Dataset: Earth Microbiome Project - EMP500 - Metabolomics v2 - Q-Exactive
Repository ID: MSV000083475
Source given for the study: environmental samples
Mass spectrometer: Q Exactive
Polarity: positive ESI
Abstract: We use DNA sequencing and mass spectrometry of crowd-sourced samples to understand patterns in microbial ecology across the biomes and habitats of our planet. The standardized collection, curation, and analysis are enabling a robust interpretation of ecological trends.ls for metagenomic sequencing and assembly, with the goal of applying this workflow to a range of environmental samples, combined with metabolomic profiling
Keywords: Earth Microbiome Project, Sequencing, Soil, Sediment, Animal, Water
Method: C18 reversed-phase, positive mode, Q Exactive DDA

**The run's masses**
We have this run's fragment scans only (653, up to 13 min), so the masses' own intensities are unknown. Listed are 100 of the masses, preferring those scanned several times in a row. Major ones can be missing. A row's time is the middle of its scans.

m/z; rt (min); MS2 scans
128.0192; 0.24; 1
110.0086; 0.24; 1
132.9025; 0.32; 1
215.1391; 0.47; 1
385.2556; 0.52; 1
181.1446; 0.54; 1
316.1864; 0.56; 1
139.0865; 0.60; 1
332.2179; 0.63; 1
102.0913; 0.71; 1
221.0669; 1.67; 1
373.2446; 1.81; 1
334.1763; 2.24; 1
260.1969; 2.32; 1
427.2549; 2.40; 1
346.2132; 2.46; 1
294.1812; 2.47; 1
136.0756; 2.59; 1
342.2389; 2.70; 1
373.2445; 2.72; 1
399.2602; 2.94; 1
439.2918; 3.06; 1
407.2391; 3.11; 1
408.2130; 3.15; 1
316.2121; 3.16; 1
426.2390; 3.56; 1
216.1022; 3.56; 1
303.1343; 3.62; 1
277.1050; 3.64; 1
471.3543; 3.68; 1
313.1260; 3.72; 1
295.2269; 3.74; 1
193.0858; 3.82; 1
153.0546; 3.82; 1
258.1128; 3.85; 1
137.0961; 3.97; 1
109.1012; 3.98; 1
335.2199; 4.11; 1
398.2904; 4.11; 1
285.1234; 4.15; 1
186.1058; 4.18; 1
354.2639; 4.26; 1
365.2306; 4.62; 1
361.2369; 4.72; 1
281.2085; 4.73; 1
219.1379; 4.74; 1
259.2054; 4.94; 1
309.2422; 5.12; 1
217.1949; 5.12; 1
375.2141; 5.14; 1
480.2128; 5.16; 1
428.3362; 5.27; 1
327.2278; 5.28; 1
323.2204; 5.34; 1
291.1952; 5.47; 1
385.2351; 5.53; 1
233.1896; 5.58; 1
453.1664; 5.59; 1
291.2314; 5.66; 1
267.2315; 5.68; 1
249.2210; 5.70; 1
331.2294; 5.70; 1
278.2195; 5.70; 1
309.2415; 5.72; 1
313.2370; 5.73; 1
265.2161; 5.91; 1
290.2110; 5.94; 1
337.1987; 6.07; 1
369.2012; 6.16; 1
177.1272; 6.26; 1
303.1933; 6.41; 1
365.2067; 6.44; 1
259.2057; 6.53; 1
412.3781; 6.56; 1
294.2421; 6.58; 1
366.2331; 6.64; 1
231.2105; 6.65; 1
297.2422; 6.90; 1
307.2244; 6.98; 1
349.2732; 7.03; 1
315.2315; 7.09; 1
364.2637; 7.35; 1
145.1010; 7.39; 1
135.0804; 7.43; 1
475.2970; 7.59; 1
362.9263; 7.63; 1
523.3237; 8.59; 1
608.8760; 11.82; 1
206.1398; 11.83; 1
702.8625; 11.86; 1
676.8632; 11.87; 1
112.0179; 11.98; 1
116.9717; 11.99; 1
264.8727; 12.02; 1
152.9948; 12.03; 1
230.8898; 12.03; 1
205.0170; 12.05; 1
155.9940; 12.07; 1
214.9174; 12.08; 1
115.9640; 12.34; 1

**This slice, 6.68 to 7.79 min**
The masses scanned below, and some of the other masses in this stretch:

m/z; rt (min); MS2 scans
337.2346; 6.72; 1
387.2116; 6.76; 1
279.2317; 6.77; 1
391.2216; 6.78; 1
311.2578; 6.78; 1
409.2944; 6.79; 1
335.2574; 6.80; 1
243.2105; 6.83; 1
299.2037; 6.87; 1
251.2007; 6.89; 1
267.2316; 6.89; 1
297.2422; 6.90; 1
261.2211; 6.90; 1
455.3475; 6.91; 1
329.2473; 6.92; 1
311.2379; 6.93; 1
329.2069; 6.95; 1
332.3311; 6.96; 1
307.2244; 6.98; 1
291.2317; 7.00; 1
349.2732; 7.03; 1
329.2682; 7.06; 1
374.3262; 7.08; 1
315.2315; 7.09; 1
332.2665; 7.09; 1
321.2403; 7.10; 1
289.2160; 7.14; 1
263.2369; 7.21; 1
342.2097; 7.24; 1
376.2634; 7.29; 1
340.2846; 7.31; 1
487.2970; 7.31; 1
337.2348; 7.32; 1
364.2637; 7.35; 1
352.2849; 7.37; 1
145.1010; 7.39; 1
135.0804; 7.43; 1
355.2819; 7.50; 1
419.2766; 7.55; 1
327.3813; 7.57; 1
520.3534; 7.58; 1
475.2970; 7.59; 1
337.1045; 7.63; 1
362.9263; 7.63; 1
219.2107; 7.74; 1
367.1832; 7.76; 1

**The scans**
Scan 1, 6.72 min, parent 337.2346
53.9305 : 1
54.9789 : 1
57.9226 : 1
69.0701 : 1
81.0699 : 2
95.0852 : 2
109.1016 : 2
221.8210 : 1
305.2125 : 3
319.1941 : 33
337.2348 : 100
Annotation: Ion formula probably C18H34NaO4+. Another ion of the same compound would help confirm this.

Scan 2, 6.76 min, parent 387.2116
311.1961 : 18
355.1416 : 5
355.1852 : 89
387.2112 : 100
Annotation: Tentative formulas, best first: C18H31N2O7+, score 0.08. Precursor loses CH4O to 355.1852.

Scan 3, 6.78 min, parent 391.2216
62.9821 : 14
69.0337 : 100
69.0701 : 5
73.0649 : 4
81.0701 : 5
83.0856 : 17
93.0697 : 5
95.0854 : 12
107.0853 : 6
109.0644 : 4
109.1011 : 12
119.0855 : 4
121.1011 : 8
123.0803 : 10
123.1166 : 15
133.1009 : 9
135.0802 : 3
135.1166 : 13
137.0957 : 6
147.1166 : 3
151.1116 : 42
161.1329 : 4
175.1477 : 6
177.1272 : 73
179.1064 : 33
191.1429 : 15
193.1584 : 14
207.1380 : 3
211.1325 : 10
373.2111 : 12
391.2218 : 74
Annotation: Tentative formulas, best first: C21H31N2O5+, score 0.73. If right, neutral C21H30N2O5, [M+H]+. Assuming C21H31N2O5+: fragment formulas: 373.2111 C21H29N2O4+, 211.1325 C12H19O3+, 193.1584 C13H21O+, 191.1429 C13H19O+, 179.1064 C11H15O2+, 177.1272 C12H17O+, 175.1477 C13H19+, 151.1116 C10H15O+, 137.0957 C9H13O+, 135.1166 C10H15+, 133.1009 C10H13+, 123.1166 C9H15+, 123.0803 C8H11O+, 121.1011 C9H13+, 119.0855 C9H11+, 109.1011 C8H13+, 107.0853 C8H11+, 95.0854 C7H11+, 93.0697 C7H9+, 83.0856 C6H11+, 81.0701 C6H9+, 73.0649 C4H9O+, 69.0701 C5H9+, 69.0337 C4H5O+. Precursor loses H2O to 373.2111.

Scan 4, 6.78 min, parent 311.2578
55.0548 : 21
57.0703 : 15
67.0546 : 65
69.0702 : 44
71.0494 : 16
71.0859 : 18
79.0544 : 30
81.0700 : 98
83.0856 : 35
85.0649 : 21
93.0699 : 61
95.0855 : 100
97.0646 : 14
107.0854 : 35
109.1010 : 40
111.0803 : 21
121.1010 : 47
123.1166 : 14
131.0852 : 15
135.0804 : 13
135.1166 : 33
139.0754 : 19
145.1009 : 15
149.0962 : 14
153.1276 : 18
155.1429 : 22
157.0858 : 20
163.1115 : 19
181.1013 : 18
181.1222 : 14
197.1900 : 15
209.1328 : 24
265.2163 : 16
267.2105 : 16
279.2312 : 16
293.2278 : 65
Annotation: Likely the lipid MG 16:1 (C19H36O4, [M+H-H2O]+). Estimated probability 0.71.
Peaks:
  55.0548 C4H7+
  57.0703 C4H9+
  67.0546 C5H7+
  69.0702 C5H9+
  71.0494 C4H7O+
  71.0859 C5H11+
  79.0544 C6H7+
  81.0700 C6H9+
  83.0856 C6H11+
  85.0649 C5H9O+
  93.0699 C7H9+
  95.0855 C7H11+
  97.0646 C6H9O+
  107.0854 C8H11+
  109.1010 C8H13+
  111.0803 C7H11O+
  121.1010 C9H13+
  123.1166 C9H15+
  131.0852 C10H11+
  135.0804 C9H11O+
  135.1166 C10H15+
  139.0754 C8H11O2+
  145.1009 C11H13+
  149.0962 C10H13O+
  153.1276 C10H17O+
  155.1429 C10H19O+
  157.0858 C8H13O3+
  163.1115 C11H15O+
  181.1222 C11H17O2+
  197.1900 C13H25O+
  265.2163 C17H29O2+
  279.2312 C18H31O2+

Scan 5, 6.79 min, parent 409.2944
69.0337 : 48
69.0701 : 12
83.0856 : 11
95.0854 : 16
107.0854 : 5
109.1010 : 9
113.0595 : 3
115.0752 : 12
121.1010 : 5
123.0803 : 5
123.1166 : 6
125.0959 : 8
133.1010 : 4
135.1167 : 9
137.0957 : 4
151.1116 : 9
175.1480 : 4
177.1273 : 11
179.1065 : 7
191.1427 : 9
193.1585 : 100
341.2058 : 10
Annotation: Ion formula probably C24H41O5+. Estimated probability 0.56.
Structure candidates for C24H40O5 [M+H]+, most likely first:
  7% Tasnemoxide B, C=C(CCC1=C(C)CCCC1(C)C)C(O)CCC1(C)CCC(C(C)C(=O)O)OO1
  7% Negombatoperoxide a, CC(=CCCC1(C)CCC(C(C)C(=O)O)OO1)CCC12OC1(C)CCCC2(C)C
  86% something else
Peaks:
  69.0337 C4H5O+
  69.0701 C5H9+
  83.0856 C6H11+
  95.0854 C7H11+
  107.0854 C8H11+
  109.1010 C8H13+
  115.0752 C6H11O2+
  121.1010 C9H13+
  123.0803 C8H11O+
  123.1166 C9H15+
  125.0959 C8H13O+
  133.1010 C10H13+
  135.1167 C10H15+
  151.1116 C10H15O+
  175.1480 C13H19+
  177.1273 C12H17O+
  179.1065 C11H15O2+
  191.1427 C13H19O+
  193.1585 C13H21O+

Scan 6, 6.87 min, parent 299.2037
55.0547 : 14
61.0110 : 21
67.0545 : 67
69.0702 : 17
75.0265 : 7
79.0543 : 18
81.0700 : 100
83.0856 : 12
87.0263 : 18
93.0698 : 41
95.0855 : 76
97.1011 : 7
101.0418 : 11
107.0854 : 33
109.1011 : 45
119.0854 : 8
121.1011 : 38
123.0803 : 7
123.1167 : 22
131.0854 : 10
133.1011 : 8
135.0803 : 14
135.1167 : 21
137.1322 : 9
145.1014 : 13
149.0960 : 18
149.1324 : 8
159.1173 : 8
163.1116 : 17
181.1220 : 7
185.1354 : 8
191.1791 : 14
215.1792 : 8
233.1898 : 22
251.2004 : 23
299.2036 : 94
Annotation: Tentative formulas, best first: C17H31O2S+, score 0.38. Precursor loses CH4S to 251.2004. Small ions: 149.1324 C11H17+, 137.1322 C10H17+, 135.1167 C10H15+, 123.1167 C9H15+, 123.0803 C8H11O+, 121.1011 C9H13+, 109.1011 C8H13+, 107.0854 C8H11+, 97.1011 C7H13+, 95.0855 C7H11+, 93.0698 C7H9+, 83.0856 C6H11+, 81.0700 C6H9+, 79.0543 C6H7+, 69.0702 C5H9+, 67.0545 C5H7+, 55.0547 C4H7+.

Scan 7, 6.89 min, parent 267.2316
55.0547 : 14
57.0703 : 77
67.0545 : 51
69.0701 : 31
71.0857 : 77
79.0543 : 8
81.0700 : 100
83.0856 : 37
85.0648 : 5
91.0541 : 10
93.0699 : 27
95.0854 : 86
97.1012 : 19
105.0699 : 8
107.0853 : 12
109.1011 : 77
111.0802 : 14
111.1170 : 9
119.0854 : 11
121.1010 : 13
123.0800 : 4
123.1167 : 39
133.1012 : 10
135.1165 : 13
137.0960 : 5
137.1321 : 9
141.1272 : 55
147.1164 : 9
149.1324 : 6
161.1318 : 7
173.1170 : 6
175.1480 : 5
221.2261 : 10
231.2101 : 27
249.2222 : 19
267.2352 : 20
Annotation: Level 3: related to the [M+H-2H2O]+ ion of 8-hydroxy-8-(3-octyloxiran-2-yl)octanoic acid, CCCCCCCCC1OC1C(O)CCCCCCC(=O)O, with -C (-12.0000 Da). Ion formula C17H31O2+.
Peaks:
  55.0547 C4H7+
  57.0703 C4H9+
  67.0545 C5H7+
  69.0701 C5H9+
  71.0857 C5H11+
  79.0543 C6H7+
  81.0700 C6H9+
  83.0856 C6H11+
  85.0648 C5H9O+
  91.0541 C7H7+
  93.0699 C7H9+
  95.0854 C7H11+
  97.1012 C7H13+
  105.0699 C8H9+
  107.0853 C8H11+
  109.1011 C8H13+
  111.0802 C7H11O+
  111.1170 C8H15+
  119.0854 C9H11+
  121.1010 C9H13+
  123.0800 C8H11O+
  123.1167 C9H15+
  133.1012 C10H13+
  135.1165 C10H15+
  137.0960 C9H13O+
  137.1321 C10H17+
  141.1272 C9H17O+
  149.1324 C11H17+
  221.2261 C16H29+
  231.2101 C17H27+

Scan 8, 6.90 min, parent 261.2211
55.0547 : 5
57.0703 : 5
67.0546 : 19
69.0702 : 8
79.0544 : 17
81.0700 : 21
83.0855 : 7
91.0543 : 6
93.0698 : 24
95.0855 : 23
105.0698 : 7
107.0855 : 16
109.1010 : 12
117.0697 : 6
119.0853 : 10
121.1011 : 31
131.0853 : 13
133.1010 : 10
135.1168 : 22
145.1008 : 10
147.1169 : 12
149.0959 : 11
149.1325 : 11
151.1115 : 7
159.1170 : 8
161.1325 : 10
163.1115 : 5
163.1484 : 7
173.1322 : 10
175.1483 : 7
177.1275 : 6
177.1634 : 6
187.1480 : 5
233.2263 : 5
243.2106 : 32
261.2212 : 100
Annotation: A weak lead: FA 18:3, C18H30O2, [M+H-H2O]+. Estimated probability 0.53.
Peaks:
  55.0547 C4H7+
  57.0703 C4H9+
  67.0546 C5H7+
  69.0702 C5H9+
  79.0544 C6H7+
  81.0700 C6H9+
  83.0855 C6H11+
  91.0543 C7H7+
  93.0698 C7H9+
  95.0855 C7H11+
  105.0698 C8H9+
  107.0855 C8H11+
  109.1010 C8H13+
  117.0697 C9H9+
  119.0853 C9H11+
  121.1011 C9H13+
  131.0853 C10H11+
  133.1010 C10H13+
  135.1168 C10H15+
  145.1008 C11H13+
  147.1169 C11H15+
  149.0959 C10H13O+
  149.1325 C11H17+
  151.1115 C10H15O+
  159.1170 C12H15+
  161.1325 C12H17+
  163.1115 C11H15O+
  163.1484 C12H19+
  173.1322 C13H17+
  175.1483 C13H19+
  177.1275 C12H17O+
  177.1634 C13H21+
  187.1480 C14H19+
  233.2263 C17H29+
  243.2106 C18H27+
  261.2212 precursor

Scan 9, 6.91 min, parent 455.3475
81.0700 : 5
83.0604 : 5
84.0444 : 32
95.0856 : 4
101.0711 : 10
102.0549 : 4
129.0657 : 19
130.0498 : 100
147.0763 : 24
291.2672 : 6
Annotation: Ion C25H47N2O5+, likely [M+H]+ of C25H46N2O5; structure open. Estimated probability 0.92. Class: Carboxylic acids and derivatives.
Peaks:
  81.0700 C6H9+
  83.0604 C4H7N2+
  84.0444 C4H6NO+
  101.0711 C4H9N2O+
  129.0657 C5H9N2O2+
  130.0498 C5H8NO3+
  147.0763 C5H11N2O3+
  291.2672 C20H35O+

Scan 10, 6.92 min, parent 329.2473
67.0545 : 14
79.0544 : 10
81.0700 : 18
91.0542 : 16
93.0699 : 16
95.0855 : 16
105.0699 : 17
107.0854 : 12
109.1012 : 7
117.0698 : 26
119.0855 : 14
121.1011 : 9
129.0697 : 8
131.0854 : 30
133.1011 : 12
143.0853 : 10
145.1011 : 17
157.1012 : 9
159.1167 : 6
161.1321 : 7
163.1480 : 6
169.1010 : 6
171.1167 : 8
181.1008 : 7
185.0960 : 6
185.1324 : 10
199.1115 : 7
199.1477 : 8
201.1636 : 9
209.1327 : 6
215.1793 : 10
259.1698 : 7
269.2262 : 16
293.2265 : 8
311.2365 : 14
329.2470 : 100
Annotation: Likely the lipid FA 22:5;O (C22H34O3, [M+H-H2O]+). Estimated probability 0.81.
Peaks:
  67.0545 C5H7+
  79.0544 C6H7+
  81.0700 C6H9+
  91.0542 C7H7+
  93.0699 C7H9+
  95.0855 C7H11+
  105.0699 C8H9+
  107.0854 C8H11+
  109.1012 C8H13+
  117.0698 C9H9+
  119.0855 C9H11+
  121.1011 C9H13+
  129.0697 C10H9+
  131.0854 C10H11+
  133.1011 C10H13+
  143.0853 C11H11+
  145.1011 C11H13+
  157.1012 C12H13+
  159.1167 C12H15+
  161.1321 C12H17+
  163.1480 C12H19+
  169.1010 C13H13+
  171.1167 C13H15+
  185.0960 C13H13O+
  185.1324 C14H17+
  199.1115 C14H15O+
  199.1477 C15H19+
  201.1636 C15H21+
  215.1793 C16H23+
  259.1698 C17H23O2+
  269.2262 C20H29+
  293.2265 C22H29+
  311.2365 C22H31O+
  329.2470 precursor

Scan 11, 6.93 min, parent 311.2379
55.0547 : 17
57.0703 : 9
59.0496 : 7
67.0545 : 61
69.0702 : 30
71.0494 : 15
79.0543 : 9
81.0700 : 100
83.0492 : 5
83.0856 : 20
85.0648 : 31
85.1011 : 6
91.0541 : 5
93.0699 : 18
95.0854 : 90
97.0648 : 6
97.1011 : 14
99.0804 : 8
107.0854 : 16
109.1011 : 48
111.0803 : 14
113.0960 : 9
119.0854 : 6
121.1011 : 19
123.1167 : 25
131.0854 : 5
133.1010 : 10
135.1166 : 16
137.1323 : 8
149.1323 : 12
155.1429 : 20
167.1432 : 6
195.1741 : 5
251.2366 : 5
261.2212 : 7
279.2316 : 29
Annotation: Appears at about the same time as scan 10, and together they fit one molecule, C22H34O3, as [M+H-H2O]+ there and [M+H-2H2O]+ here. That would make the ion C22H31O+.
Peaks:
  55.0547 C4H7+
  57.0703 C4H9+
  59.0496 C3H7O+
  67.0545 C5H7+
  69.0702 C5H9+
  71.0494 C4H7O+
  79.0543 C6H7+
  81.0700 C6H9+
  83.0492 C5H7O+
  83.0856 C6H11+
  85.0648 C5H9O+
  85.1011 C6H13+
  91.0541 C7H7+
  93.0699 C7H9+
  95.0854 C7H11+
  97.0648 C6H9O+
  97.1011 C7H13+
  99.0804 C6H11O+
  107.0854 C8H11+
  109.1011 C8H13+
  111.0803 C7H11O+
  113.0960 C7H13O+
  119.0854 C9H11+
  121.1011 C9H13+
  123.1167 C9H15+
  131.0854 C10H11+
  133.1010 C10H13+
  135.1166 C10H15+
  137.1323 C10H17+
  149.1323 C11H17+
  155.1429 C10H19O+
  167.1432 C11H19O+
  195.1741 C13H23O+
  261.2212 C18H29O+

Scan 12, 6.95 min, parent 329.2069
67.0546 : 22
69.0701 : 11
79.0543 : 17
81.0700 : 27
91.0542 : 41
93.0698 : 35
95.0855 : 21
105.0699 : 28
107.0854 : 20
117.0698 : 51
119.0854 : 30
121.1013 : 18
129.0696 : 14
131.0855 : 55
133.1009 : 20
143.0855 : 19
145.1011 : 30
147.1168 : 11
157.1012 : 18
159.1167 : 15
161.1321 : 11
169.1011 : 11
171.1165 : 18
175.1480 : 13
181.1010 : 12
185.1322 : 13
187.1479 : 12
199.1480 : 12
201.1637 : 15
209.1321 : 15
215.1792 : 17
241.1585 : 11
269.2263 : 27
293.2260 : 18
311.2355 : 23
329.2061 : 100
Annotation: Tentative formulas, best first: C16H29N2O5+, score 0.42. Small ions: 161.1321 C12H17+, 159.1167 C12H15+, 147.1168 C11H15+, 145.1011 C11H13+, 133.1009 C10H13+, 131.0855 C10H11+, 129.0696 C10H9+, 121.1013 C9H13+, 119.0854 C9H11+, 117.0698 C9H9+, 107.0854 C8H11+, 105.0699 C8H9+, 95.0855 C7H11+, 93.0698 C7H9+, 91.0542 C7H7+, 81.0700 C6H9+, 79.0543 C6H7+, 69.0701 C5H9+, 67.0546 C5H7+. Commonly read as 91.0542 (benzyl or tropylium), though other structures fit.

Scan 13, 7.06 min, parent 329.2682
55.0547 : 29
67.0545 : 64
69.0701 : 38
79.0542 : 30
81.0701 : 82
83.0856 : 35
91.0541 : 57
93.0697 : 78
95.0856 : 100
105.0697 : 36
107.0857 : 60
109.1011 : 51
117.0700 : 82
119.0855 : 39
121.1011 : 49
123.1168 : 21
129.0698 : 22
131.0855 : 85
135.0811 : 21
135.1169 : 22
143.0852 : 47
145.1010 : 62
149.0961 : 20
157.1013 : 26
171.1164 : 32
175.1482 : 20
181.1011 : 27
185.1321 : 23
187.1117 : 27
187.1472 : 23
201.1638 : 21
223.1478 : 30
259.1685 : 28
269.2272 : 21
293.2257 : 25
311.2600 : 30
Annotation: A weak lead: MG 16:1, C19H36O4, [M+H]+. Estimated probability 0.54.
Peaks:
  55.0547 C4H7+
  67.0545 C5H7+
  69.0701 C5H9+
  79.0542 C6H7+
  81.0701 C6H9+
  83.0856 C6H11+
  91.0541 C7H7+
  93.0697 C7H9+
  95.0856 C7H11+
  105.0697 C8H9+
  107.0857 C8H11+
  109.1011 C8H13+
  117.0700 C9H9+
  119.0855 C9H11+
  121.1011 C9H13+
  123.1168 C9H15+
  129.0698 C10H9+
  131.0855 C10H11+
  135.0811 C9H11O+
  135.1169 C10H15+
  143.0852 C11H11+
  145.1010 C11H13+
  149.0961 C10H13O+
  157.1013 C12H13+
  171.1164 C13H15+
  175.1482 C13H19+

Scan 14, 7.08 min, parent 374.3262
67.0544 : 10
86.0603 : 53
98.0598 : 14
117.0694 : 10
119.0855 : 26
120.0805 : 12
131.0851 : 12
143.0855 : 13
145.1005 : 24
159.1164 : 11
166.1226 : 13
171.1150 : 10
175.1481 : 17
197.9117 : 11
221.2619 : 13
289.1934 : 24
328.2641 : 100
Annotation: Ion C21H44NO4+, likely [M+H]+ of C21H43NO4; structure open. A better scan would help confirm this. Estimated probability 0.90.
Peaks:
  67.0544 C5H7+
  86.0603 C4H8NO+
  98.0598 C5H8NO+
  117.0694 C9H9+
  119.0855 C9H11+
  120.0805 C8H10N+
  131.0851 C10H11+
  143.0855 C11H11+
  145.1005 C11H13+
  159.1164 C12H15+
  166.1226 C10H16NO+
  175.1481 C13H19+

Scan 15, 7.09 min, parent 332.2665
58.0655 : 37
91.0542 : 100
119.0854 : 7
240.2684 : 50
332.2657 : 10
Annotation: A weak lead: FA 22:5, C22H34O2, [M+H]+. The selected precursor is its M+1 isotope peak. Estimated probability 0.59.

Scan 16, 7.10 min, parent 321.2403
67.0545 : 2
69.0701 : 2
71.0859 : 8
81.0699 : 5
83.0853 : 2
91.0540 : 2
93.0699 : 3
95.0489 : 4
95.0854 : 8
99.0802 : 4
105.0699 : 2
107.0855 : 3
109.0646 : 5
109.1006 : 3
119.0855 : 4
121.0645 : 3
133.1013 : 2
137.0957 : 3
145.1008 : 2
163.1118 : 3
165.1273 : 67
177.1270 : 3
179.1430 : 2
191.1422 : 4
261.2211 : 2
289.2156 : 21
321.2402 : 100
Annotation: Ion formula probably C18H34NaO3+. Another ion of the same compound would help confirm this. Estimated probability 0.67.
Peaks:
  71.0859 C5H11+
  81.0699 C6H9+
  93.0699 C7H9+
  95.0489 C6H7O+
  95.0854 C7H11+
  99.0802 C6H11O+
  109.0646 C7H9O+
  109.1006 C8H13+
  119.0855 C9H11+
  121.0645 C8H9O+
  137.0957 C9H13O+
  163.1118 C11H15O+
  165.1273 C11H17O+
  321.2402 precursor

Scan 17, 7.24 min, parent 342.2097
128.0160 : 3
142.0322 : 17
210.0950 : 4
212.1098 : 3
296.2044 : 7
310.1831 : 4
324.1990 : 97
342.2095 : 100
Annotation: Ion C18H32NO3S+, likely [M+H]+ of C18H31NO3S; structure open. Estimated probability 0.97.
Structure candidates for C18H31NO3S [M+H]+, most likely first:
  7% O=C(O)CCCCCCCCCCCCCCc1nc(O)cs1 (in silico)
  3% O=C(O)CCCCCCCCCCCCCCc1cc(=O)[nH]s1 (in silico)
  90% something else
Peaks:
  142.0322 C6H8NOS+
  296.2044 C17H30NOS+
  324.1990 C18H30NO2S+
  342.2095 precursor

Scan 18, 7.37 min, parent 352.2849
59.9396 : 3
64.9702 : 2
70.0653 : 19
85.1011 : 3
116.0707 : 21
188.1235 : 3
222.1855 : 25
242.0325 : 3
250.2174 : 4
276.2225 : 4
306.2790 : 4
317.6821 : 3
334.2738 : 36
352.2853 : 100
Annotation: The ion is C21H38NO3+. Estimated probability 0.99. Class: Carboxylic acids and derivatives.
Peaks:
  70.0653 C4H8N+
  85.1011 C6H13+
  116.0707 C5H10NO2+
  222.1855 C14H24NO+
  306.2790 C20H36NO+
  334.2738 C21H36NO2+
  352.2853 precursor

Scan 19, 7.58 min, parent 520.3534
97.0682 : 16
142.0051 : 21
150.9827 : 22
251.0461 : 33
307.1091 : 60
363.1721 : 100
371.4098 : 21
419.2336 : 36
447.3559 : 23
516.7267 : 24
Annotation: Ion formula probably C30H51NO4P+. Estimated probability 0.80.
Peaks:
  251.0461 C12H12O4P+
  307.1091 C16H20O4P+
  363.1721 C20H28O4P+
  419.2336 C24H36O4P+

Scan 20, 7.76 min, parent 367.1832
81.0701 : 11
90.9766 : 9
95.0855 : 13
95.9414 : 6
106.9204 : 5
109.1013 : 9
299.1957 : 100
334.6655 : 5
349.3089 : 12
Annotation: Small ions: 109.1013 C8H13+, 95.0855 C7H11+, 81.0701 C6H9+.

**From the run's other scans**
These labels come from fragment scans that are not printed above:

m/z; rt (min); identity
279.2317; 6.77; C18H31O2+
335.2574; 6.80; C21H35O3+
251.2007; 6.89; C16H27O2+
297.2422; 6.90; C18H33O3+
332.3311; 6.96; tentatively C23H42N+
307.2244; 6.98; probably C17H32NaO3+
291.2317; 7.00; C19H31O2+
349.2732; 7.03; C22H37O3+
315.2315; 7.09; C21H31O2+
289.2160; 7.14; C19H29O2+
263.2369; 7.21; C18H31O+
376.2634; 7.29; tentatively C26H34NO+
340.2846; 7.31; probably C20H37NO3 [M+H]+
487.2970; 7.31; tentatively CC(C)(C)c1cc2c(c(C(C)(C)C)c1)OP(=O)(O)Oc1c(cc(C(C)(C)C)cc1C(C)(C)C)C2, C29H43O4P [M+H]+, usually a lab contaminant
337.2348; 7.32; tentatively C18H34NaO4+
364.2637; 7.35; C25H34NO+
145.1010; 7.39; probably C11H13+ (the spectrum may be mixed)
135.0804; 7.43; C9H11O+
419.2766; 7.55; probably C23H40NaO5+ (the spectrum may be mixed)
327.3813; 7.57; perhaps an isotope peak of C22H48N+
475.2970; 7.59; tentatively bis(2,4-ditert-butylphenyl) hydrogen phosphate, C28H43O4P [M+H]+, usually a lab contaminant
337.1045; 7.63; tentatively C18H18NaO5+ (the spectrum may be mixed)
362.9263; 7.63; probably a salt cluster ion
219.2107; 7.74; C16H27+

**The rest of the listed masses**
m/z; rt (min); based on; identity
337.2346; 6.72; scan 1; tentatively C18H34NaO4+
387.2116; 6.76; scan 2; unassigned
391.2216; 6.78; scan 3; unassigned
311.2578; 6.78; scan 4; likely MG 16:1, C19H36O4 [M+H-H2O]+
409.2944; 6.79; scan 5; tentatively C24H41O5+
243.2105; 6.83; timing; probably [M+H-2H2O]+ of the molecule that gives 261.2211 (tentatively FA 18:3)
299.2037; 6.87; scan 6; unassigned
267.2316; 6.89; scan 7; C17H31O2+
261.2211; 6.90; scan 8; tentatively FA 18:3, C18H30O2 [M+H-H2O]+
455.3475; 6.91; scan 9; probably C25H46N2O5 [M+H]+
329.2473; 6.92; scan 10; likely FA 22:5;O, C22H34O3 [M+H-H2O]+
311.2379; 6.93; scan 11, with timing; probably [M+H-2H2O]+ of the molecule that gives 329.2473 (likely FA 22:5;O)
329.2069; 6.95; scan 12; unassigned
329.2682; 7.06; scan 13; tentatively MG 16:1, C19H36O4 [M+H]+
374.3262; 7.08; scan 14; probably C21H43NO4 [M+H]+
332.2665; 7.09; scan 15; perhaps an isotope peak of C22H35O2+
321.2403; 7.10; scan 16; tentatively C18H34NaO3+
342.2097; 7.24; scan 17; probably C18H31NO3S [M+H]+
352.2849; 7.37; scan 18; C21H38NO3+
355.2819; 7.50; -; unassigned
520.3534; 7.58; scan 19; tentatively C30H51NO4P+
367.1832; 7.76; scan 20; unassigned

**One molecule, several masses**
- At 6.90 min, 2 masses probably come from one molecule, tentatively FA 18:3 (C18H30O2): 261.2211 [M+H-H2O]+ and 243.2105 [M+H-2H2O]+.
- At 6.92 min, 2 masses probably come from one molecule, likely FA 22:5;O (C22H34O3): 329.2473 [M+H-H2O]+ and 311.2379 [M+H-2H2O]+.